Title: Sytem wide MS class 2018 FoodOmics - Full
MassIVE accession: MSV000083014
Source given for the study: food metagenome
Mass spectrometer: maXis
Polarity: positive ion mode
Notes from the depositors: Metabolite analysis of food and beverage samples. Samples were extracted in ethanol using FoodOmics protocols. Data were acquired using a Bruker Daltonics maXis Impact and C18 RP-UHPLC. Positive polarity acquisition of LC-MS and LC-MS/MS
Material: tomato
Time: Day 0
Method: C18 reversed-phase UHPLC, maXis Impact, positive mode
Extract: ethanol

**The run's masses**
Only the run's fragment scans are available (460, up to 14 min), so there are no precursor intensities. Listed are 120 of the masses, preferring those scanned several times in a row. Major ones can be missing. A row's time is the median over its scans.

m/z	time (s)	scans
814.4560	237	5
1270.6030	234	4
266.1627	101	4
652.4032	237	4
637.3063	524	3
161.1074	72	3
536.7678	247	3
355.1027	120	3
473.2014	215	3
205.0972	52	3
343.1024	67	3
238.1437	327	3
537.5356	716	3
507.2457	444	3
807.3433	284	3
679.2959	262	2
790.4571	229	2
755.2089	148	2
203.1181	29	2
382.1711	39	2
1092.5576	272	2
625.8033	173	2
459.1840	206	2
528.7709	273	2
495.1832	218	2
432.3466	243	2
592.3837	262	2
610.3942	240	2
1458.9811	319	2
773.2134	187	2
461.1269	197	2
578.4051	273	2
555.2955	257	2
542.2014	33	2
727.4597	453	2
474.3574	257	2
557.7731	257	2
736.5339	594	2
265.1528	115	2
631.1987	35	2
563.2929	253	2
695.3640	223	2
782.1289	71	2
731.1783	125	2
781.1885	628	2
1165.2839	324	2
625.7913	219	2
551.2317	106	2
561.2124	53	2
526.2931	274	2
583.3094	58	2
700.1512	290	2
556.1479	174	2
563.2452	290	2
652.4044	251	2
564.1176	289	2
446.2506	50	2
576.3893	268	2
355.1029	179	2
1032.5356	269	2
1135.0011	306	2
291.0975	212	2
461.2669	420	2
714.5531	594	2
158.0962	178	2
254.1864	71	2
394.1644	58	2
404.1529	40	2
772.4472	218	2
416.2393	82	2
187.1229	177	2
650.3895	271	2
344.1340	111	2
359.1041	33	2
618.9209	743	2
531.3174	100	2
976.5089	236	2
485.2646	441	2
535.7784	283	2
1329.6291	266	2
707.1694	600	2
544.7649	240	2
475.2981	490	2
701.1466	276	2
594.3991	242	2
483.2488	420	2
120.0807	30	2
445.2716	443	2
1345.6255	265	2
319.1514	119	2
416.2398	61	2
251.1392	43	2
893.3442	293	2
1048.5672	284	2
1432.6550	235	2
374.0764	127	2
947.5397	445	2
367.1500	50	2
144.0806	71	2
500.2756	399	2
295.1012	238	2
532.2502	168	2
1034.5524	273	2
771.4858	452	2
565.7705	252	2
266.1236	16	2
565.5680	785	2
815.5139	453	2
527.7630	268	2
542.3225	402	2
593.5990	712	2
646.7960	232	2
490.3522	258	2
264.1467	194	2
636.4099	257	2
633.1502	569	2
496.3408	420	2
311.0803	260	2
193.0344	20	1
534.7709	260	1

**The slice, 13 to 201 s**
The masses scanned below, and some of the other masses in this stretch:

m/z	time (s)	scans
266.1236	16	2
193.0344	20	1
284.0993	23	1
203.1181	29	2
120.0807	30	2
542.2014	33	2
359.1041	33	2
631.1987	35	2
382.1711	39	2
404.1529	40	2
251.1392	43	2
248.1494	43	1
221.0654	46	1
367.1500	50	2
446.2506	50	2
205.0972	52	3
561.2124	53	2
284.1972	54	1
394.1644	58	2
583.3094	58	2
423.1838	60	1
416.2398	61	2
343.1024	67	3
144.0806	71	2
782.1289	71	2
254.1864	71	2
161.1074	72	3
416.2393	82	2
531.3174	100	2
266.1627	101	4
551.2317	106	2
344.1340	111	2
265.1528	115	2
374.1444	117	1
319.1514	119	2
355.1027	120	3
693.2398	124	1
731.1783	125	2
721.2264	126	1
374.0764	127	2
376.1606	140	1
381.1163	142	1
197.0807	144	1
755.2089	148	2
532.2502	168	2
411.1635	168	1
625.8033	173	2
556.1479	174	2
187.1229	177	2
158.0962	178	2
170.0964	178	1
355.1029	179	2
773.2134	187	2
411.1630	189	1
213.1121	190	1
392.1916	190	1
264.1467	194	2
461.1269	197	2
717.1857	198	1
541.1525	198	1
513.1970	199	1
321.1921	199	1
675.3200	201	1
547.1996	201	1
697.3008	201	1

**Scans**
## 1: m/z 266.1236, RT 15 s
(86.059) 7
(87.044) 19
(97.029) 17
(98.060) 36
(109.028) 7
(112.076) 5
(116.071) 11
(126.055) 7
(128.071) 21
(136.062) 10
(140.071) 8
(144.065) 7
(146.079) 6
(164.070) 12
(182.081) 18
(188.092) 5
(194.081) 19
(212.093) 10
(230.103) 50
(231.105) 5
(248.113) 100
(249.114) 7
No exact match. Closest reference: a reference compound, O=CC(NCC(O)C(O)CO)C(O)C(O)C(O)CO ([M+H]+ 284.1340), shifted by -18.0106 (-H2O). Ion formula C10H20NO7+. Treat the relationship as a lead only.
Peak assignments: 86.059 C4H8NO+; 87.044 C4H7O2+; 97.029 C5H5O2+; 98.060 C5H8NO+; 109.028 C6H5O2+; 116.071 C5H10NO2+; 126.055 C6H8NO2+; 128.071 C6H10NO2+; 140.071 C7H10NO2+; 144.065 C6H10NO3+; 164.070 C9H10NO2+; 182.081 C9H12NO3+; 188.092 C8H14NO4+; 194.081 C10H12NO3+; 230.103 C10H16NO5+; 248.113 C10H18NO6+

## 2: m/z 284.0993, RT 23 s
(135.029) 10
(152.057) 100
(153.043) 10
C10H14N5O5+; most likely C10H13N5O5 as [M+H]+. No structure assigned. Confidence 1.00. Class: Purine nucleosides.
Possible structures for C10H13N5O5 [M+H]+ (probability): Guanosine, Nc1nc2c(ncn2C2OC(CO)C(O)C2O)c(=O)[nH]1 43%; none of these 57%
Peak assignments: 152.057 C5H6N5O+

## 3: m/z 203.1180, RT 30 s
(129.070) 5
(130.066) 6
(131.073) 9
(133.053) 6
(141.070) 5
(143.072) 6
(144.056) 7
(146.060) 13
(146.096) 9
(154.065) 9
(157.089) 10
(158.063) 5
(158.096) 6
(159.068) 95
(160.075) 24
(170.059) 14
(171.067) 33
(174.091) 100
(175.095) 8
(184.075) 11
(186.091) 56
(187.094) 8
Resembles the [M+H]+ spectrum of Tetrahydroharmine (COc1ccc2c3c([nH]c2c1)C(C)NCC3, m/z 217.1335); the precursor differs by -CH2. Ion C12H15N2O+, neutral C12H14N2O. Likely change: one CH2 fewer (demethylated form or lower homolog). The formula is firmer than the structure.
Peak assignments: 129.070 C10H9+; 130.066 C9H8N+; 146.060 C9H8NO+; 154.065 C11H8N+; 157.089 C11H11N+•; 159.068 C10H9NO+•; 160.075 C10H10NO+; 171.067 C11H9NO+•; 174.091 C11H12NO+; 186.091 C12H12NO+

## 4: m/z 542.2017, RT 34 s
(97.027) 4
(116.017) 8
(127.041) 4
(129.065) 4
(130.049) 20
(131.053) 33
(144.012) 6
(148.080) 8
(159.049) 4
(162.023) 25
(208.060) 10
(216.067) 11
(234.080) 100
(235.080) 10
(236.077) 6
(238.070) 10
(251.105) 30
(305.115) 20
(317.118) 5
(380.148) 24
C20H36N3O12S+; most likely C20H35N3O12S as [M+H]+. No structure assigned. Confidence 0.95. Class: Carboxylic acids and derivatives.
Peak assignments: 129.065 C5H9N2O2+; 130.049 C5H8NO3+; 131.053 C6H11OS+; 144.012 C5H6NO2S+; 208.060 C10H10NO4+; 234.080 C9H16NO4S+; 238.070 C11H12NO5+; 305.115 C12H21N2O5S+; 317.118 C9H21N2O10+; 380.148 C14H26N3O7S+

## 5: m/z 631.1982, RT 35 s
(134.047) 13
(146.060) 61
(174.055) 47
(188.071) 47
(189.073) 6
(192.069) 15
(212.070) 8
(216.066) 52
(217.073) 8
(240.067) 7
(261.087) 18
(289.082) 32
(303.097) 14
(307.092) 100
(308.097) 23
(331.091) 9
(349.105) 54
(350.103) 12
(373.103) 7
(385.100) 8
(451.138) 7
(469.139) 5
C26H35N2O16+; most likely C26H34N2O16 as [M+H]+. No structure assigned. Confidence 0.98.
Possible structures for C26H34N2O16 [M+H]+ (probability): O=C(O)CC(NC(=O)CC1C(=O)N(C2OC(CO)C(OC3OC(CO)C(O)C(O)C3O)C(O)C2O)c2ccccc21)C(=O)O 10%; O=C(O)CC(NC(=O)Cc1cn(C2OC(CO)C(O)C(O)C2OC2OC(CO)C(O)C(O)C2O)c2cccc(O)c12)C(=O)O (in silico) 3%; none of these 87%
Peak assignments: 134.047 C7H6N2O+•; 146.060 C9H8NO+; 174.055 C10H8NO2+; 188.071 C11H10NO2+; 212.070 C13H10NO2+; 216.066 C12H10NO3+; 261.087 C13H13N2O4+; 289.082 C14H13N2O5+; 303.097 C15H15N2O5+; 307.092 C14H15N2O6+; 331.091 C16H15N2O6+; 373.103 C18H17N2O7+

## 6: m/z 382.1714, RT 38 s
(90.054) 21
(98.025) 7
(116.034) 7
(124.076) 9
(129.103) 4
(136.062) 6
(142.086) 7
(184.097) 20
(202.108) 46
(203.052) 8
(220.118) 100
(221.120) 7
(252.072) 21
Tentatively CC(C)(COC1OC(CO)C(O)C(O)C1O)C(O)C(=O)NCCC(=O)O or a related isomer (C15H27NO10, [M+H]+). Confidence 0.56. Class: Fatty Acyls.
Possible structures for C15H27NO10 [M+H]+ (probability): CC(C)(COC1OC(CO)C(O)C(O)C1O)C(O)C(=O)NCCC(=O)O 24%; none of these 76%
Peak assignments: 90.054 C3H8NO2+; 116.034 C4H6NO3+; 124.076 C7H10NO+; 142.086 C7H12NO2+; 184.097 C9H14NO3+; 202.108 C9H16NO4+; 220.118 C9H18NO5+; 252.072 C8H14NO8+

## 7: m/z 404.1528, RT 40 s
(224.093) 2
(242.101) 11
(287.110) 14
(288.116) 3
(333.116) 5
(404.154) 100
Comes out with scan 6, and together they fit one molecule, C15H27NO10, as [M+H]+ there and [M+Na]+ here. That would make the ion C15H27NNaO10+.
Possible structures for C15H27NO10 [M+Na]+ (probability): CC(C)(COC1OC(CO)C(O)C(O)C1O)C(O)C(=O)NCCC(=O)O 19%; none of these 81%
Peak assignments: 242.101 C11H16NO5+; 287.110 C11H20NaO7+; 404.154 precursor

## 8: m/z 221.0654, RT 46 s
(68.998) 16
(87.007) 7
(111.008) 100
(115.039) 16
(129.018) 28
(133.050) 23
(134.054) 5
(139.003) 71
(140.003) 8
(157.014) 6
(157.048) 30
C8H13O7+; most likely C8H12O7 as [M+H]+. No structure assigned. Confidence 1.00. Class: Carboxylic acids and derivatives.
Possible structures for C8H12O7 [M+H]+ (probability): 2-(2-ethoxy-2-oxoethyl)-2-hydroxybutanedioic acid, CCOC(=O)CC(O)(CC(=O)O)C(=O)O 40%; Citronensauredimethylester, COC(=O)CC(O)(CC(=O)OC)C(=O)O 4%; 3-ethoxycarbonyl-3-hydroxypentanedioic acid, CCOC(=O)C(O)(CC(=O)O)CC(=O)O 3%; none of these 53%
Peak assignments: 87.007 C3H3O3+; 111.008 C5H3O3+; 115.039 C5H7O3+; 129.018 C5H5O4+; 133.050 C5H9O4+

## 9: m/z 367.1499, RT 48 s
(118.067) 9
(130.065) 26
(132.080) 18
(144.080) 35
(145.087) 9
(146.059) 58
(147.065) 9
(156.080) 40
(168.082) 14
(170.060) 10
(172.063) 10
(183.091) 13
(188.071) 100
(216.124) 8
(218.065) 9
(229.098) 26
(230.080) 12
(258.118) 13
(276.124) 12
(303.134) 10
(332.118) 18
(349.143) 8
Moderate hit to 1-beta-D-Glucopyranosyl-L-tryptophan, C1(n2cc(CC(N)C(=O)O)c3ccccc32)OC(CO)C(O)C(O)C1O; C17H22N2O7 as [M+H]+. The formula is firmer than the structure. Belongs to Nucleoside and nucleotide analogues.
Peak assignments: 130.065 C9H8N+; 132.080 C9H10N+; 144.080 C10H10N+; 146.059 C9H8NO+; 156.080 C11H10N+; 170.060 C11H8NO+; 183.091 C12H11N2+; 188.071 C11H10NO2+; 218.065 C8H12NO6+; 230.080 C13H12NO3+; 303.134 C16H19N2O4+

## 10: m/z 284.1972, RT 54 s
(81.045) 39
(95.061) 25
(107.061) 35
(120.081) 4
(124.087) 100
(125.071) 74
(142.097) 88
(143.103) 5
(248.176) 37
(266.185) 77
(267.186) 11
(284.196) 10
Composition C14H26N3O3+; not identified further. Confidence 1.00.
Peak assignments: 81.045 C4H5N2+; 95.061 C5H7N2+; 107.061 C6H7N2+; 120.081 C8H10N+; 124.087 C6H10N3+; 125.071 C6H9N2O+; 142.097 C6H12N3O+; 248.176 C14H22N3O+; 266.185 C14H24N3O2+; 284.196 precursor

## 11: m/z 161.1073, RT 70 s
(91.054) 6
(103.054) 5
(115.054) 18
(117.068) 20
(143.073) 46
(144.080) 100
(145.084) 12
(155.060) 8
Likely Tryptamine, NCCc1c[nH]c2ccccc12 (C10H12N2, [M+H]+). Confidence 0.83. Class: Indoles and derivatives.
Possible structures for C10H12N2 [M+H]+ (probability): Tryptamine, NCCc1c[nH]c2ccccc12 83%; none of these 17%
Peak assignments: 91.054 C7H7+; 103.054 C8H7+; 115.054 C9H7+; 143.073 C10H9N+•; 144.080 C10H10N+

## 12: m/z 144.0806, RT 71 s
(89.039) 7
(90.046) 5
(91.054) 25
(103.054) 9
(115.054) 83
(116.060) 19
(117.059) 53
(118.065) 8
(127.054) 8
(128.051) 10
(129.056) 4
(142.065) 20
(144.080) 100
Elutes with scan 11, and the two masses fit one molecule, C10H12N2, as [M+H]+ there and [M+H-NH3]+ here. The ion is then C10H10N+.
Peak assignments: 89.039 C7H5+; 91.054 C7H7+; 103.054 C8H7+; 115.054 C9H7+; 127.054 C10H7+; 144.080 precursor

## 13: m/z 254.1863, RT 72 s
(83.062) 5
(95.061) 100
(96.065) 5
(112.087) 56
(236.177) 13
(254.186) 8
C13H24N3O2+; most likely C13H23N3O2 as [M+H]+. No structure assigned. Confidence 0.99. Class: Fatty Acyls.
Possible structures for C13H23N3O2 [M+H]+ (probability): CCCCCC(O)CC(=O)NCCc1cnc[nH]1 (in silico) 13%; none of these 87%
Peak assignments: 95.061 C5H7N2+; 112.087 C5H10N3+; 254.186 precursor

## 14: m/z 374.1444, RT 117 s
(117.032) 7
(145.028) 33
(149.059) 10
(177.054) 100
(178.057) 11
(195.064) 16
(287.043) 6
Tentatively COc1cc(C=CC(=O)O)ccc1OC1OC(CO)C(O)C(O)C1O or a related isomer (C16H20O9, [M+NH4]+). Confidence 0.53. Class: Organooxygen compounds.
Possible structures for C16H20O9 [M+NH4]+ (probability): COc1cc(C=CC(=O)O)ccc1OC1OC(CO)C(O)C(O)C1O 36%; Feruloyl Hexoside, COc1cc(C=CC(=O)OC2OC(CO)C(O)C(O)C2O)ccc1O 12%; none of these 52%
Peak assignments: 145.028 C9H5O2+; 149.059 C9H9O2+; 177.054 C10H9O3+; 195.064 C10H11O4+

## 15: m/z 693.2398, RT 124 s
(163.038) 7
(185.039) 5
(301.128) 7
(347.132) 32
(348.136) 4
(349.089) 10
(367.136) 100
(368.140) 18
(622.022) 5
C31H42NaO16+; most likely C31H42O16 as [M+Na]+. No structure assigned. Confidence 0.97.
Peak assignments: 301.128 C14H21O7+; 349.089 C15H18NaO8+; 367.136 C16H24NaO8+

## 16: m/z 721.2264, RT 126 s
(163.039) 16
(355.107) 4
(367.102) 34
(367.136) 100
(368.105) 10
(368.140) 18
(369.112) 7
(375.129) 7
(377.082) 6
Ranked ion formulas (unconfirmed): C34H42O15P+, score 0.25. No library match.

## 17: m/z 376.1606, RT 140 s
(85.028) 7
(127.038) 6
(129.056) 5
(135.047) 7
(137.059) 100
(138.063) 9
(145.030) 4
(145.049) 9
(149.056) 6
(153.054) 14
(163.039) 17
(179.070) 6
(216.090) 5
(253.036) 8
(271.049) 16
C16H26NO9+; most likely C16H22O9 as [M+NH4]+. No structure assigned. Confidence 0.97.
Peak assignments: 85.028 C4H5O2+; 137.059 C8H9O2+; 145.049 C6H9O4+; 153.054 C8H9O3+; 163.039 C9H7O3+; 179.070 C10H11O3+

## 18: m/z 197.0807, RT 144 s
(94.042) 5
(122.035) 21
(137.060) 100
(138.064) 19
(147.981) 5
Tentatively 4Hydroxy3MEthoxyPhenylPropionic acid, COc1cc(CCC(=O)O)ccc1O or a related isomer (C10H12O4, [M+H]+). Confidence 0.60. Class: Phenols.
Possible structures for C10H12O4 [M+H]+ (probability): 4Hydroxy3MEthoxyPhenylPropionic acid, COc1cc(CCC(=O)O)ccc1O 46%; COC(=O)Cc1ccc(O)c(OC)c1 14%; none of these 40%
Peak assignments: 122.035 C7H6O2+•; 137.060 C8H9O2+

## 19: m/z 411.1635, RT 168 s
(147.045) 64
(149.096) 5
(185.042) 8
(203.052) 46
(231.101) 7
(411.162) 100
C18H28NaO9+; most likely C18H28O9 as [M+Na]+. No structure assigned. Confidence 0.84.
Peak assignments: 147.045 C9H7O2+; 149.096 C10H13O+; 185.042 C6H10NaO5+; 203.052 C6H12NaO6+; 411.162 precursor

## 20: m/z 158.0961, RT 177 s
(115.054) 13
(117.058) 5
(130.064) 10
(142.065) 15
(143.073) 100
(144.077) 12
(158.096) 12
Composition C11H12N+; not identified further. Possibly formed in the source. Confidence 1.00.
Peak assignments: 115.054 C9H7+; 130.064 C9H8N+; 142.065 C10H8N+; 143.073 C10H9N+•; 158.096 precursor

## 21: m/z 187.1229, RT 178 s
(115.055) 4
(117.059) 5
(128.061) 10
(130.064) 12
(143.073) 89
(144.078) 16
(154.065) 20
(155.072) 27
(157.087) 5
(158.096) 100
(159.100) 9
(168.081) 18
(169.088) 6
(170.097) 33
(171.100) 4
Tentatively Tetrahydroharman, CC1NCCc2c1[nH]c1ccccc21 (C12H14N2, [M+H]+). Confidence 0.63.
Possible structures for C12H14N2 [M+H]+ (probability): Tetrahydroharman, CC1NCCc2c1[nH]c1ccccc21 63%; 1-methyl-2,3,4,5-tetrahydro-1H-pyrido[4,3-b]indole, CC1NCCc2[nH]c3ccccc3c21 6%; none of these 31%
Peak assignments: 115.055 C9H7+; 130.064 C9H8N+; 143.073 C10H9N+•; 155.072 C11H9N+•; 158.096 C11H12N+; 170.097 C12H12N+

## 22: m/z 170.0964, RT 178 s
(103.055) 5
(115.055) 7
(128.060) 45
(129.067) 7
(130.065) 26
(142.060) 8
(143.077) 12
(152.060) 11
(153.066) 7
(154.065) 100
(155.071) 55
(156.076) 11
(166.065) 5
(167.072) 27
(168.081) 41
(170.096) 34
Elutes with scan 21, and together they fit one molecule, C12H14N2, as [M+H]+ there and [M+H-NH3]+ here. The ion is then C12H12N+.

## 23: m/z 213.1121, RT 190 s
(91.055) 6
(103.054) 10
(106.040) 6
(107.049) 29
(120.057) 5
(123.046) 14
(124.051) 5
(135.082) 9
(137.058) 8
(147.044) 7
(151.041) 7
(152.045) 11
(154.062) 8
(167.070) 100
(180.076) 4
C11H17O4+; most likely C11H16O4 as [M+H]+. No structure assigned. Confidence 1.00. Class: Phenols.
Peak assignments: 91.055 C7H7+; 103.054 C8H7+; 107.049 C7H7O+; 147.044 C9H7O2+; 167.070 C9H11O3+

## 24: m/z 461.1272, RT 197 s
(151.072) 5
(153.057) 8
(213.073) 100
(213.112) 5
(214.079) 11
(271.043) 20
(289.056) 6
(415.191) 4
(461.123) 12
C17H26NaO13+; most likely C17H26O13 as [M+Na]+. No structure assigned. Confidence 0.93.
Peak assignments: 151.072 C7H12NaO2+; 213.073 C8H14NaO5+; 213.112 C11H17O4+; 289.056 C11H13O9+; 461.123 precursor

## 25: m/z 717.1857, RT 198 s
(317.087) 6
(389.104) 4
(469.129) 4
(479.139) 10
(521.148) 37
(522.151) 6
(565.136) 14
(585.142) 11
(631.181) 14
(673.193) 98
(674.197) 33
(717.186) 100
C28H38NaO20+; most likely C28H38O20 as [M+Na]+. No structure assigned. Confidence 0.98.
Peak assignments: 317.087 C13H17O9+; 389.104 C14H22NaO11+; 469.129 C19H26NaO12+; 479.139 C19H27O14+; 565.136 C20H30NaO17+; 585.142 C23H30NaO16+; 631.181 C25H36NaO17+; 673.193 C27H38NaO18+; 717.186 precursor

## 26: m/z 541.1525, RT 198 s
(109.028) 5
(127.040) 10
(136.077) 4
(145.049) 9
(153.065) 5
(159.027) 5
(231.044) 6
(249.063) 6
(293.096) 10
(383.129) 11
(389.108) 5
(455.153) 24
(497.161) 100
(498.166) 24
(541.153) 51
C22H30NaO14+; most likely C22H30O14 as [M+Na]+. No structure assigned. Confidence 0.98.
Possible structures for C22H30O14 [M+Na]+ (probability): O=C(O)CC(=O)OCC1OC(OCC2OC(OCc3ccccc3)C(O)C(O)C2O)C(O)C(O)C1O (in silico) 14%; none of these 86%
Peak assignments: 109.028 C6H5O2+; 145.049 C6H9O4+; 293.096 C22H13O+; 383.129 C16H24NaO9+; 389.108 C16H21O11+; 497.161 C21H30NaO12+; 541.153 precursor

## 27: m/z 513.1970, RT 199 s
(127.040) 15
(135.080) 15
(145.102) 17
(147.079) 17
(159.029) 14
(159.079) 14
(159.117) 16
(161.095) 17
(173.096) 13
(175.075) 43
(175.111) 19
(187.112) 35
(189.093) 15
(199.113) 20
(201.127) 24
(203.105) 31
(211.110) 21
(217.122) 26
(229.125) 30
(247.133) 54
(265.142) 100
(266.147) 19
Composition C24H33O12+; not identified further. Confidence 0.99.
Peak assignments: 127.040 C6H7O3+; 135.080 C9H11O+; 147.079 C10H11O+; 159.029 C6H7O5+; 159.079 C11H11O+; 159.117 C12H15+; 173.096 C12H13O+; 175.075 C11H11O2+; 175.111 C12H15O+; 187.112 C13H15O+; 201.127 C14H17O+; 217.122 C14H17O2+; 247.133 C15H19O3+; 265.142 C15H21O4+

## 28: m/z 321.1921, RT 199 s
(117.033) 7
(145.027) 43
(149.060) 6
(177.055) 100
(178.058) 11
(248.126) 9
C16H25N4O3+; most likely C16H24N4O3 as [M+H]+. No structure assigned. Confidence 0.98. Class: Cinnamic acids and derivatives.
Possible structures for C16H24N4O3 [M+H]+ (probability): CN=C(N)NCCCCNC(=O)C=Cc1ccc(O)c(OC)c1 (in silico) 20%; none of these 80%
Peak assignments: 117.033 C8H5O+; 145.027 C9H5O2+; 149.060 C9H9O2+; 177.055 C10H9O3+

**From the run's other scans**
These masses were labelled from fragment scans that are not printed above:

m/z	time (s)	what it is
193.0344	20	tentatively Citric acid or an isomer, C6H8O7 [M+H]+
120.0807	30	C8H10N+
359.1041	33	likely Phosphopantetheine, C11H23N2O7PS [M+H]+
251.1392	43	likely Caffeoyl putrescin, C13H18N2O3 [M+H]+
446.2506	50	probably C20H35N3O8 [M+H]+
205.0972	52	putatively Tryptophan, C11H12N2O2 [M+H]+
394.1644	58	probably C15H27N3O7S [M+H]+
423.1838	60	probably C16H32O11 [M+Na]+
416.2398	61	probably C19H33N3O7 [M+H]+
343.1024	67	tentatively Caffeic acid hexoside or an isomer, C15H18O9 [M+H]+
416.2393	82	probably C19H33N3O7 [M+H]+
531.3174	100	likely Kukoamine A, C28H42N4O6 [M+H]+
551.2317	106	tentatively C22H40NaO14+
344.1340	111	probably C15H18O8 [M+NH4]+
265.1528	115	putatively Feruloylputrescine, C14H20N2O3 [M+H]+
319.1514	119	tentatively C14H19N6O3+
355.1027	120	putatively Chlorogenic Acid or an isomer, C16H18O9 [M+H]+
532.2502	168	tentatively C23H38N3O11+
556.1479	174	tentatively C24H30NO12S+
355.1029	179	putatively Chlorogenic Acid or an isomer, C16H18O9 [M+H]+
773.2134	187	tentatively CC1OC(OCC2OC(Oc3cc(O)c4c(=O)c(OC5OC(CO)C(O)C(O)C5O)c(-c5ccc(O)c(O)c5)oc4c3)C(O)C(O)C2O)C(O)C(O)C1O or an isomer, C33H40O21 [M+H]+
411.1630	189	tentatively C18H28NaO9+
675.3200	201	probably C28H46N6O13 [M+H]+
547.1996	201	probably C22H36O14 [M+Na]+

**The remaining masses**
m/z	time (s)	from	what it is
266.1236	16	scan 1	C10H20NO7+
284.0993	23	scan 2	probably C10H13N5O5 [M+H]+
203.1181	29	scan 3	probably C12H14N2O [M+H]+
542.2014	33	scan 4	probably C20H35N3O12S [M+H]+
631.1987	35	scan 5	probably C26H34N2O16 [M+H]+
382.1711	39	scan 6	tentatively CC(C)(COC1OC(CO)C(O)C(O)C1O)C(O)C(=O)NCCC(=O)O or an isomer, C15H27NO10 [M+H]+
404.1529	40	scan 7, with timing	probably [M+Na]+ of the molecule that gives 382.1711 (C15H27NO10)
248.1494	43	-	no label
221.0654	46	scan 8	probably C8H12O7 [M+H]+
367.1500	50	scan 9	tentatively 1-beta-D-Glucopyranosyl-L-tryptophan or an isomer, C17H22N2O7 [M+H]+
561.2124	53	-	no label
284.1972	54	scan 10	C14H26N3O3+
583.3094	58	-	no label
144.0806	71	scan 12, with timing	probably [M+H-NH3]+ of the molecule that gives 161.1074 (likely Tryptamine)
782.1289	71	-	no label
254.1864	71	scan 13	probably C13H23N3O2 [M+H]+
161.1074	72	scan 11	likely Tryptamine, C10H12N2 [M+H]+
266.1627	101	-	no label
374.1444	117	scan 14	tentatively COc1cc(C=CC(=O)O)ccc1OC1OC(CO)C(O)C(O)C1O or an isomer, C16H20O9 [M+NH4]+
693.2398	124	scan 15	probably C31H42O16 [M+Na]+
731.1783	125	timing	probably [2M+Na]+ of the molecule that gives 355.1027 (putatively Chlorogenic Acid or an isomer)
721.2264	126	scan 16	no label
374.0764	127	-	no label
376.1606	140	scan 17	probably C16H22O9 [M+NH4]+
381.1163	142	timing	probably [M+Na]+ of the molecule that gives 376.1606 (C16H22O9)
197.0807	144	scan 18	tentatively 4Hydroxy3MEthoxyPhenylPropionic acid or an isomer, C10H12O4 [M+H]+
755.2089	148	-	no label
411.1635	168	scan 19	probably C18H28O9 [M+Na]+
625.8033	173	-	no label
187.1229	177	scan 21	tentatively Tetrahydroharman, C12H14N2 [M+H]+
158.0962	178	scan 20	C11H12N+
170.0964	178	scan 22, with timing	probably [M+H-NH3]+ of the molecule that gives 187.1229 (tentatively Tetrahydroharman)
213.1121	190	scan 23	probably C11H16O4 [M+H]+
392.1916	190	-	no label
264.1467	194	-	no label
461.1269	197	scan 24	probably C17H26O13 [M+Na]+
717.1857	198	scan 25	probably C28H38O20 [M+Na]+
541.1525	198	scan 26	probably C22H30O14 [M+Na]+
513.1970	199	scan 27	C24H33O12+
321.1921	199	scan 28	probably C16H24N4O3 [M+H]+
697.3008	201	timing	probably [M+Na]+ of the molecule that gives 675.3200 (C28H46N6O13)

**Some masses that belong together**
- At 39 s, 2 masses probably come from one molecule, tentatively CC(C)(COC1OC(CO)C(O)C(O)C1O)C(O)C(=O)NCCC(=O)O or an isomer (C15H27NO10): 382.1711 [M+H]+ and 404.1529 [M+Na]+.
- At 72 s, 2 masses probably come from one molecule, likely Tryptamine (C10H12N2): 161.1074 [M+H]+ and 144.0806 [M+H-NH3]+.
- At 120 s, 2 masses probably come from one molecule, putatively Chlorogenic Acid or an isomer (C16H18O9): 355.1027 [M+H]+ and 731.1783 [2M+Na]+.
- At 140 s, 2 masses probably come from one molecule, C16H22O9: 376.1606 [M+NH4]+ and 381.1163 [M+Na]+.
- At 177 s, 2 masses probably come from one molecule, tentatively Tetrahydroharman (C12H14N2): 187.1229 [M+H]+ and 170.0964 [M+H-NH3]+.
- At 201 s, 2 masses probably come from one molecule, C28H46N6O13: 675.3200 [M+H]+ and 697.3008 [M+Na]+.